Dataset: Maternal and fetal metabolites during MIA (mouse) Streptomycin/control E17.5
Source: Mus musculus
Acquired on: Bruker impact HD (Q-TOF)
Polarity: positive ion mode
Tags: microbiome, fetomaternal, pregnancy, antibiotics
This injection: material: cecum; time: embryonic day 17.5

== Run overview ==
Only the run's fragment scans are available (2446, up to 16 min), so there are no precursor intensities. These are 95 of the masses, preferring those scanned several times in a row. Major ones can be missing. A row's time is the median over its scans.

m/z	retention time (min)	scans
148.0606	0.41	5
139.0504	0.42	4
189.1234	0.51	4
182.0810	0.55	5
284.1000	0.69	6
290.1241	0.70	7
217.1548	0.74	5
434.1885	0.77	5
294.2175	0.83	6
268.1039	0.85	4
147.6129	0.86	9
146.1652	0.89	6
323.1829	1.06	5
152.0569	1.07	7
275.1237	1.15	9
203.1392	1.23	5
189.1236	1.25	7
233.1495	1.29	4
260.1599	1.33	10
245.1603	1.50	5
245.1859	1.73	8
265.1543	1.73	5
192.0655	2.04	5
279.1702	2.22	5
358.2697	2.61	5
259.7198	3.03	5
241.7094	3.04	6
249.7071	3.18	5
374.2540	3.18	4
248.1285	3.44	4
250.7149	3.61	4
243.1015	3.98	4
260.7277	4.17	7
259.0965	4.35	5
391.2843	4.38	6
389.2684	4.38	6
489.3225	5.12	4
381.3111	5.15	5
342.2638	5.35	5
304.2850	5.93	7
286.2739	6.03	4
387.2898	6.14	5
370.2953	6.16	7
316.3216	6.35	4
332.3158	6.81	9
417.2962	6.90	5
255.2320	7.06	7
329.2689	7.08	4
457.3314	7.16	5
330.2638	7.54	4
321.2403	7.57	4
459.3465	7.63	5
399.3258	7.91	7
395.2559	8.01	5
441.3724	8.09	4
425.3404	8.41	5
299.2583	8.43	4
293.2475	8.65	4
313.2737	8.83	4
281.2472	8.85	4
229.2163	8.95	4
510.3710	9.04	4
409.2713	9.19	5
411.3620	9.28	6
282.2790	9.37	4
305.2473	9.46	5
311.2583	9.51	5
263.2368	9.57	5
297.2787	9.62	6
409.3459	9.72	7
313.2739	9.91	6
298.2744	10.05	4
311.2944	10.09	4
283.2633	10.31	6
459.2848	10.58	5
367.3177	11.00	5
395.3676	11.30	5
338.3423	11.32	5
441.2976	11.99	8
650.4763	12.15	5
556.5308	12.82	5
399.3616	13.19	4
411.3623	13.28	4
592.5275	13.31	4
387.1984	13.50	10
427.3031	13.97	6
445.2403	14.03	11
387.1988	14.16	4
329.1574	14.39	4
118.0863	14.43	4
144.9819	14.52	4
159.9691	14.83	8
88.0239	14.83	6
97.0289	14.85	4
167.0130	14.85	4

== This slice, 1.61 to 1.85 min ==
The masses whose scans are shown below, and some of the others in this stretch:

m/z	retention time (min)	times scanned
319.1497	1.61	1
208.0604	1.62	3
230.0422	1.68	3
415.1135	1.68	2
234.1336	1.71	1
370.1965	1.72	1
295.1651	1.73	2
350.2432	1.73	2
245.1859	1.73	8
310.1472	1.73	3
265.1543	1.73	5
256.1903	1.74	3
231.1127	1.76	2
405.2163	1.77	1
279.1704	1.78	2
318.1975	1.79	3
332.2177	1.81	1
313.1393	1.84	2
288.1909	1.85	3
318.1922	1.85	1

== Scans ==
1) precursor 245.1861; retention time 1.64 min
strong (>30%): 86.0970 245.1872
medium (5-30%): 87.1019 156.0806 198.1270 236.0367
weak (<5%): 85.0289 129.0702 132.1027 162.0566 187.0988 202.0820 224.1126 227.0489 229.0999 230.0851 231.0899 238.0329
Ion C12H25N2O3+, likely [M+H]+ of C12H24N2O3; structure open. A better scan would help confirm this.
Chance of each structure for C12H24N2O3 [M+H]+:
  0.09 Leucylleucine, CC(C)CC(N)C(=O)NC(CC(C)C)C(=O)O
  0.06 H-Leu-Ile-OH, CCC(C)C(NC(=O)C(N)CC(C)C)C(=O)O
  0.04 H-Ile-Leu-OH, CCC(C)C(N)C(=O)NC(CC(C)C)C(=O)O
  0.03 Isoleucylisoleucine, CCC(C)C(N)C(=O)NC(C(=O)O)C(C)CC
  0.78 something else
Annotated peaks:
  85.0289 C4H5O2+ loss of C8H20N2O
  86.0970 C5H12N+ loss of C7H13NO3
  245.1872 C12H25N2O3+ (precursor)

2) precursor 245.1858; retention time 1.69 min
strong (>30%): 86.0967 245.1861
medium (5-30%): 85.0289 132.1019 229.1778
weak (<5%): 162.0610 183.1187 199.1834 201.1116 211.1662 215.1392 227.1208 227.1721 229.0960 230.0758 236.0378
Ion C12H25N2O3+, likely [M+H]+ of C12H24N2O3; structure open. A better scan would help confirm this.
Chance of each structure for C12H24N2O3 [M+H]+:
  0.09 Leucylleucine, CC(C)CC(N)C(=O)NC(CC(C)C)C(=O)O
  0.06 H-Leu-Ile-OH, CCC(C)C(NC(=O)C(N)CC(C)C)C(=O)O
  0.04 H-Ile-Leu-OH, CCC(C)C(N)C(=O)NC(CC(C)C)C(=O)O
  0.03 Isoleucylisoleucine, CCC(C)C(N)C(=O)NC(C(=O)O)C(C)CC
  0.78 something else
Annotated peaks:
  85.0289 C4H5O2+ loss of C8H20N2O
  86.0967 C5H12N+ loss of C7H13NO3
  132.1019 C6H14NO2+ loss of C6H11NO
  245.1861 C12H25N2O3+ (precursor)

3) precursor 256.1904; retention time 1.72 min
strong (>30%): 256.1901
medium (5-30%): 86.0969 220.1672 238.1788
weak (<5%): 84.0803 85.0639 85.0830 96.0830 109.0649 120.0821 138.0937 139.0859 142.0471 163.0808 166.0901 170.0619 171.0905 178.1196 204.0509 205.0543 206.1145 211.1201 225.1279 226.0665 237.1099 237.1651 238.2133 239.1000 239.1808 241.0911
Tentative composition C14H26NO3+.

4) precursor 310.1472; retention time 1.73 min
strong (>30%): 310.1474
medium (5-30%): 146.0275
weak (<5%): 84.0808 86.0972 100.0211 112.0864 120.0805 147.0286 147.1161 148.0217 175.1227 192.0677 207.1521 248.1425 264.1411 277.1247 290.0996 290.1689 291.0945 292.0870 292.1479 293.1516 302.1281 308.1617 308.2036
Tentative composition C16H24NO3S+.
Chance of each structure for C16H23NO3S [M+H]+:
  0.14 CCC(C)(C)c1ccc(OCC2NC(C(=O)O)CS2)cc1
  0.05 Cc1ccc(C(C)(C)C)c(OCC2NC(C(=O)O)CS2)c1
  0.81 something else
Annotated peaks:
  84.0808 C5H10N+
  86.0972 C5H12N+
  100.0211 C4H6NS+
  120.0805 C8H10N+ loss of C8H14O3S
  146.0275 C5H8NO2S+ loss of C11H16O
  147.1161 C11H15+ loss of C5H9NO3S
  264.1411 C15H22NOS+ loss of CH2O2
  310.1474 C16H24NO3S+ (precursor)

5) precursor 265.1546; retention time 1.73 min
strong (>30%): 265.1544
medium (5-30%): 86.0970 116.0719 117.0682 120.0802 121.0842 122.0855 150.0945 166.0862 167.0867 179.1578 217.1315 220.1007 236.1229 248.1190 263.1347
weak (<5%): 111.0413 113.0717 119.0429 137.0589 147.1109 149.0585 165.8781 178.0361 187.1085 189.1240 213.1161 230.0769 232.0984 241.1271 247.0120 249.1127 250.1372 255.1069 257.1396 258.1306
Ion C14H21N2O3+, likely [M+H]+ of C14H20N2O3; structure open.

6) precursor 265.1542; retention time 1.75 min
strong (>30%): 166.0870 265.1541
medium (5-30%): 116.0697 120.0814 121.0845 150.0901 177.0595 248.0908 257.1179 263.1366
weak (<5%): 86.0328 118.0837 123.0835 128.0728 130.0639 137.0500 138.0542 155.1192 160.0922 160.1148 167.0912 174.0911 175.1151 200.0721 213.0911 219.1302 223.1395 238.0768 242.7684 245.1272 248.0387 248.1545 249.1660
Ion C14H21N2O3+, likely [M+H]+ of C14H20N2O3; structure open.
Chance of each structure for C14H20N2O3 [M+H]+:
  0.21 2-(5-aminopentanoylamino)-3-phenylpropanoic acid, NCCCCC(=O)NC(Cc1ccccc1)C(=O)O
  0.05 Valylphenylalanine, CC(C)C(N)C(=O)NC(Cc1ccccc1)C(=O)O
  0.03 2-(4-aminopentanoylamino)-3-phenylpropanoic acid, CC(N)CCC(=O)NC(Cc1ccccc1)C(=O)O
  0.71 something else
Annotated peaks:
  116.0697 C5H10NO2+ loss of C9H11NO
  120.0814 C8H10N+ loss of C6H11NO3
  138.0542 C7H8NO2+ loss of C7H13NO
  166.0870 C9H12NO2+ loss of C5H9NO
  174.0911 C11H12NO+ loss of C3H9NO2
  265.1541 C14H21N2O3+ (precursor)

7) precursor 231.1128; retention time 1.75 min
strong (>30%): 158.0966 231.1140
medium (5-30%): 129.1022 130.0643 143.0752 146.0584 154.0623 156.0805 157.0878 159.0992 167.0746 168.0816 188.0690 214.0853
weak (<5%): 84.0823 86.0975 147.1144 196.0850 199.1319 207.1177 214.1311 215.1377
Tentatively Tetrahydroharman-3-carboxylic acid, CC1NC(C(=O)O)Cc2c1[nH]c1ccccc21 (C13H14N2O2, [M+H]+). Class: Harmala alkaloids. A better scan would help confirm this.
Chance of each structure for C13H14N2O2 [M+H]+:
  0.70 Tetrahydroharman-3-carboxylic acid, CC1NC(C(=O)O)Cc2c1[nH]c1ccccc21
  0.30 something else
Annotated peaks:
  130.0643 C9H8N+ loss of C4H7NO2
  156.0805 C11H10N+ loss of C2H5NO2
  158.0966 C11H12N+ loss of C2H3NO2
  168.0816 C12H10N+ loss of CH5NO2
  231.1140 C13H15N2O2+ (precursor)

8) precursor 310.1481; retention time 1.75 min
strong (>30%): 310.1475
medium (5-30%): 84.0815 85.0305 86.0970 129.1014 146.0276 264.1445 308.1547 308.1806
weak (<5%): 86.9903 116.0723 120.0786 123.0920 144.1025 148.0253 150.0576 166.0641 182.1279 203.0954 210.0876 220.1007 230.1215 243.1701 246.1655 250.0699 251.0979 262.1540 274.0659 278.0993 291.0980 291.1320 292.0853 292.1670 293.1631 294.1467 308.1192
By mass alone: 144.1025 C7H14NO2+, 123.0920 C7H11N2+, 86.0970 C5H12N+.

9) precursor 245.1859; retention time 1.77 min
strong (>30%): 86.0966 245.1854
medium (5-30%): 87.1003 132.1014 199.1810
[M+H]+ of C12H24N2O3; probably H-Ile-Leu-OH, CCC(C)C(N)C(=O)NC(CC(C)C)C(=O)O or a near isomer. Class: Carboxylic acids and derivatives.
Annotated peaks:
  86.0966 C5H12N+ loss of C7H13NO3
  132.1014 C6H14NO2+ loss of C6H11NO
  199.1810 C11H23N2O+ loss of CH2O2
  245.1854 C12H25N2O3+ (precursor)

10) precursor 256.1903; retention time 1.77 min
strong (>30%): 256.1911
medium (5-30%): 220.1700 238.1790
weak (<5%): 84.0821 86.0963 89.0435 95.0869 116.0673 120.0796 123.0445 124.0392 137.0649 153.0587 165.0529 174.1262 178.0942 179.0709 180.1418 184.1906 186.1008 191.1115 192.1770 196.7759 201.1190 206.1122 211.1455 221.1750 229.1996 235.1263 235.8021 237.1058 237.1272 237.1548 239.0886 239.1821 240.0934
Composition C14H26NO3+; not identified further.

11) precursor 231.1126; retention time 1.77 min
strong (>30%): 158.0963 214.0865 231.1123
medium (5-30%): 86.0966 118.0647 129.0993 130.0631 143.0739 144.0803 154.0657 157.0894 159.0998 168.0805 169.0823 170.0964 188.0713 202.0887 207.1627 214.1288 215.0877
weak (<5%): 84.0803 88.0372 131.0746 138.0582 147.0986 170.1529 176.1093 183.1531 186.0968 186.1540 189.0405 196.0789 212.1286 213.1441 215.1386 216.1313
Formula C13H14N2O2, ion [M+H]+. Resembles Tetrahydroharman-3-carboxylic acid (CC1NC(C(=O)O)Cc2c1[nH]c1ccccc21) but not peak for peak; possibly an isomer.
Annotated peaks:
  143.0739 C10H9N+•
  144.0803 C10H10N+ loss of C3H5NO2
  154.0657 C11H8N+ loss of C2H7NO2
  157.0894 C11H11N+•
  158.0963 C11H12N+ loss of C2H3NO2
  168.0805 C12H10N+ loss of CH5NO2
  170.0964 C12H12N+ loss of CH3NO2
  188.0713 C11H10NO2+ loss of C2H5N
  214.0865 C13H12NO2+ loss of NH3
  231.1123 C13H15N2O2+ (precursor)

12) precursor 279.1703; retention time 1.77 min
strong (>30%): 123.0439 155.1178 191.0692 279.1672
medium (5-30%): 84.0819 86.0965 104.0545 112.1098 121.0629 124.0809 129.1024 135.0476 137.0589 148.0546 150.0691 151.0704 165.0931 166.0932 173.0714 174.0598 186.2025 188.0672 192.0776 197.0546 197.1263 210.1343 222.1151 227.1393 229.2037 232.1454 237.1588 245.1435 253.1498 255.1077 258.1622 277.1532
Tentative composition C15H23N2O3+.

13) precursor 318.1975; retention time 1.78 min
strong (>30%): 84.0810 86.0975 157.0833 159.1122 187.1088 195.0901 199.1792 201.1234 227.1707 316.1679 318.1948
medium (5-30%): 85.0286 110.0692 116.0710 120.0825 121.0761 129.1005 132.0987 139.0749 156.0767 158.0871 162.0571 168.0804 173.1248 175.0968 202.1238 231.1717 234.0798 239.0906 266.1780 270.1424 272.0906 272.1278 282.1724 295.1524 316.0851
By mass alone: 156.0767 C6H10N3O2+, 121.0761 C7H9N2+, 116.0710 C5H10NO2+, 85.0286 C4H5O2+, 84.0810 C5H10N+.

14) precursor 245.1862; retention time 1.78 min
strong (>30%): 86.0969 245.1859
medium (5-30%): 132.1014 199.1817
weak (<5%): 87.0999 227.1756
[M+H]+ of C12H24N2O3; probably H-Ile-Leu-OH, CCC(C)C(N)C(=O)NC(CC(C)C)C(=O)O or a near isomer.
Annotated peaks:
  86.0969 C5H12N+ loss of C7H13NO3
  132.1014 C6H14NO2+ loss of C6H11NO
  245.1859 C12H25N2O3+ (precursor)

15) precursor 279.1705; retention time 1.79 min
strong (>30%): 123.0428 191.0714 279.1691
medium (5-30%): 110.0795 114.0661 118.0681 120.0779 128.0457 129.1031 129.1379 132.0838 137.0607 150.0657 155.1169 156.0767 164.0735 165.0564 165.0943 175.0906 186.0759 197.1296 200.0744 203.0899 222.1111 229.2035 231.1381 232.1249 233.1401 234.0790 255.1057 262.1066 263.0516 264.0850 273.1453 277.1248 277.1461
Tentative composition C15H23N2O3+.

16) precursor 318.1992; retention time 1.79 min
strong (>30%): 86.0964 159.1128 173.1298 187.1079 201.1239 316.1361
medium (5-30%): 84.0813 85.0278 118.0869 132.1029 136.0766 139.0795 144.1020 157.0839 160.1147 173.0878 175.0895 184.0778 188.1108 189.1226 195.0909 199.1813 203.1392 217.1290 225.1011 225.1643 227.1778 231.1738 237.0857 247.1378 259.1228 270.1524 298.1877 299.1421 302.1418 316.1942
By mass alone: 118.0869 C5H12NO2+, 86.0964 C5H12N+, 85.0278 C4H5O2+, 84.0813 C5H10N+.

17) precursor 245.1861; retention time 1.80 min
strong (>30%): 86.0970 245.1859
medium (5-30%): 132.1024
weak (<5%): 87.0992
Ion C12H25N2O3+, likely [M+H]+ of C12H24N2O3; structure open.
Chance of each structure for C12H24N2O3 [M+H]+:
  0.06 Isoleucylisoleucine, CCC(C)C(N)C(=O)NC(C(=O)O)C(C)CC
  0.05 Leucylleucine, CC(C)CC(N)C(=O)NC(CC(C)C)C(=O)O
  0.05 H-Leu-Ile-OH, CCC(C)C(NC(=O)C(N)CC(C)C)C(=O)O
  0.04 H-Ile-Leu-OH, CCC(C)C(N)C(=O)NC(CC(C)C)C(=O)O
  0.80 something else
Annotated peaks:
  86.0970 C5H12N+ loss of C7H13NO3
  132.1024 C6H14NO2+ loss of C6H11NO
  245.1859 C12H25N2O3+ (precursor)

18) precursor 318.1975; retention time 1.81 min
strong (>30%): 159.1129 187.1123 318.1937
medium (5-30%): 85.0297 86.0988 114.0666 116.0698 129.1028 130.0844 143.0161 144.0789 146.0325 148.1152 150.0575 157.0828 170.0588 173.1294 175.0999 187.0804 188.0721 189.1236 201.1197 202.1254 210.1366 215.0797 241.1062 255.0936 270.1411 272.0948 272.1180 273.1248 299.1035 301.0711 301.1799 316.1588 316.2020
By mass alone: 159.1129 C7H15N2O2+, 129.1028 C6H13N2O+, 114.0666 C4H8N3O+.

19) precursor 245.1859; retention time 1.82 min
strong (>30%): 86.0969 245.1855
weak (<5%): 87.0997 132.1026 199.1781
Ion C12H25N2O3+, likely [M+H]+ of C12H24N2O3; structure open.
Chance of each structure for C12H24N2O3 [M+H]+:
  0.06 Isoleucylisoleucine, CCC(C)C(N)C(=O)NC(C(=O)O)C(C)CC
  0.05 Leucylleucine, CC(C)CC(N)C(=O)NC(CC(C)C)C(=O)O
  0.05 H-Leu-Ile-OH, CCC(C)C(NC(=O)C(N)CC(C)C)C(=O)O
  0.04 H-Ile-Leu-OH, CCC(C)C(N)C(=O)NC(CC(C)C)C(=O)O
  0.80 something else
Annotated peaks:
  86.0969 C5H12N+ loss of C7H13NO3
  132.1026 C6H14NO2+ loss of C6H11NO
  245.1855 C12H25N2O3+ (precursor)

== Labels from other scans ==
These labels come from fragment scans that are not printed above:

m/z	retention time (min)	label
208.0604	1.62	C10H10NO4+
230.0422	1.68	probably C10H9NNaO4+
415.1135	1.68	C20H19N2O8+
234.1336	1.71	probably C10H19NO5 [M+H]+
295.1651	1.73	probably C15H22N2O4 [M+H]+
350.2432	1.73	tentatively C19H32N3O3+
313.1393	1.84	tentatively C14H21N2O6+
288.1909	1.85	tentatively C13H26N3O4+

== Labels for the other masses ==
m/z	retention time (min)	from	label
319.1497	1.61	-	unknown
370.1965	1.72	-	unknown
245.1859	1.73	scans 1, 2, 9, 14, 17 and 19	likely H-Ile-Leu-OH or an isomer, C12H24N2O3 [M+H]+
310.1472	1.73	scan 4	tentatively C16H24NO3S+
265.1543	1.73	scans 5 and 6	probably C14H20N2O3 [M+H]+
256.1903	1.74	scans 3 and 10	tentatively C14H26NO3+
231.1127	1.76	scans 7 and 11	tentatively Tetrahydroharman-3-carboxylic acid, C13H14N2O2 [M+H]+
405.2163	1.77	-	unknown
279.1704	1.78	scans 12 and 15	tentatively C15H23N2O3+
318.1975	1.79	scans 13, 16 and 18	unknown
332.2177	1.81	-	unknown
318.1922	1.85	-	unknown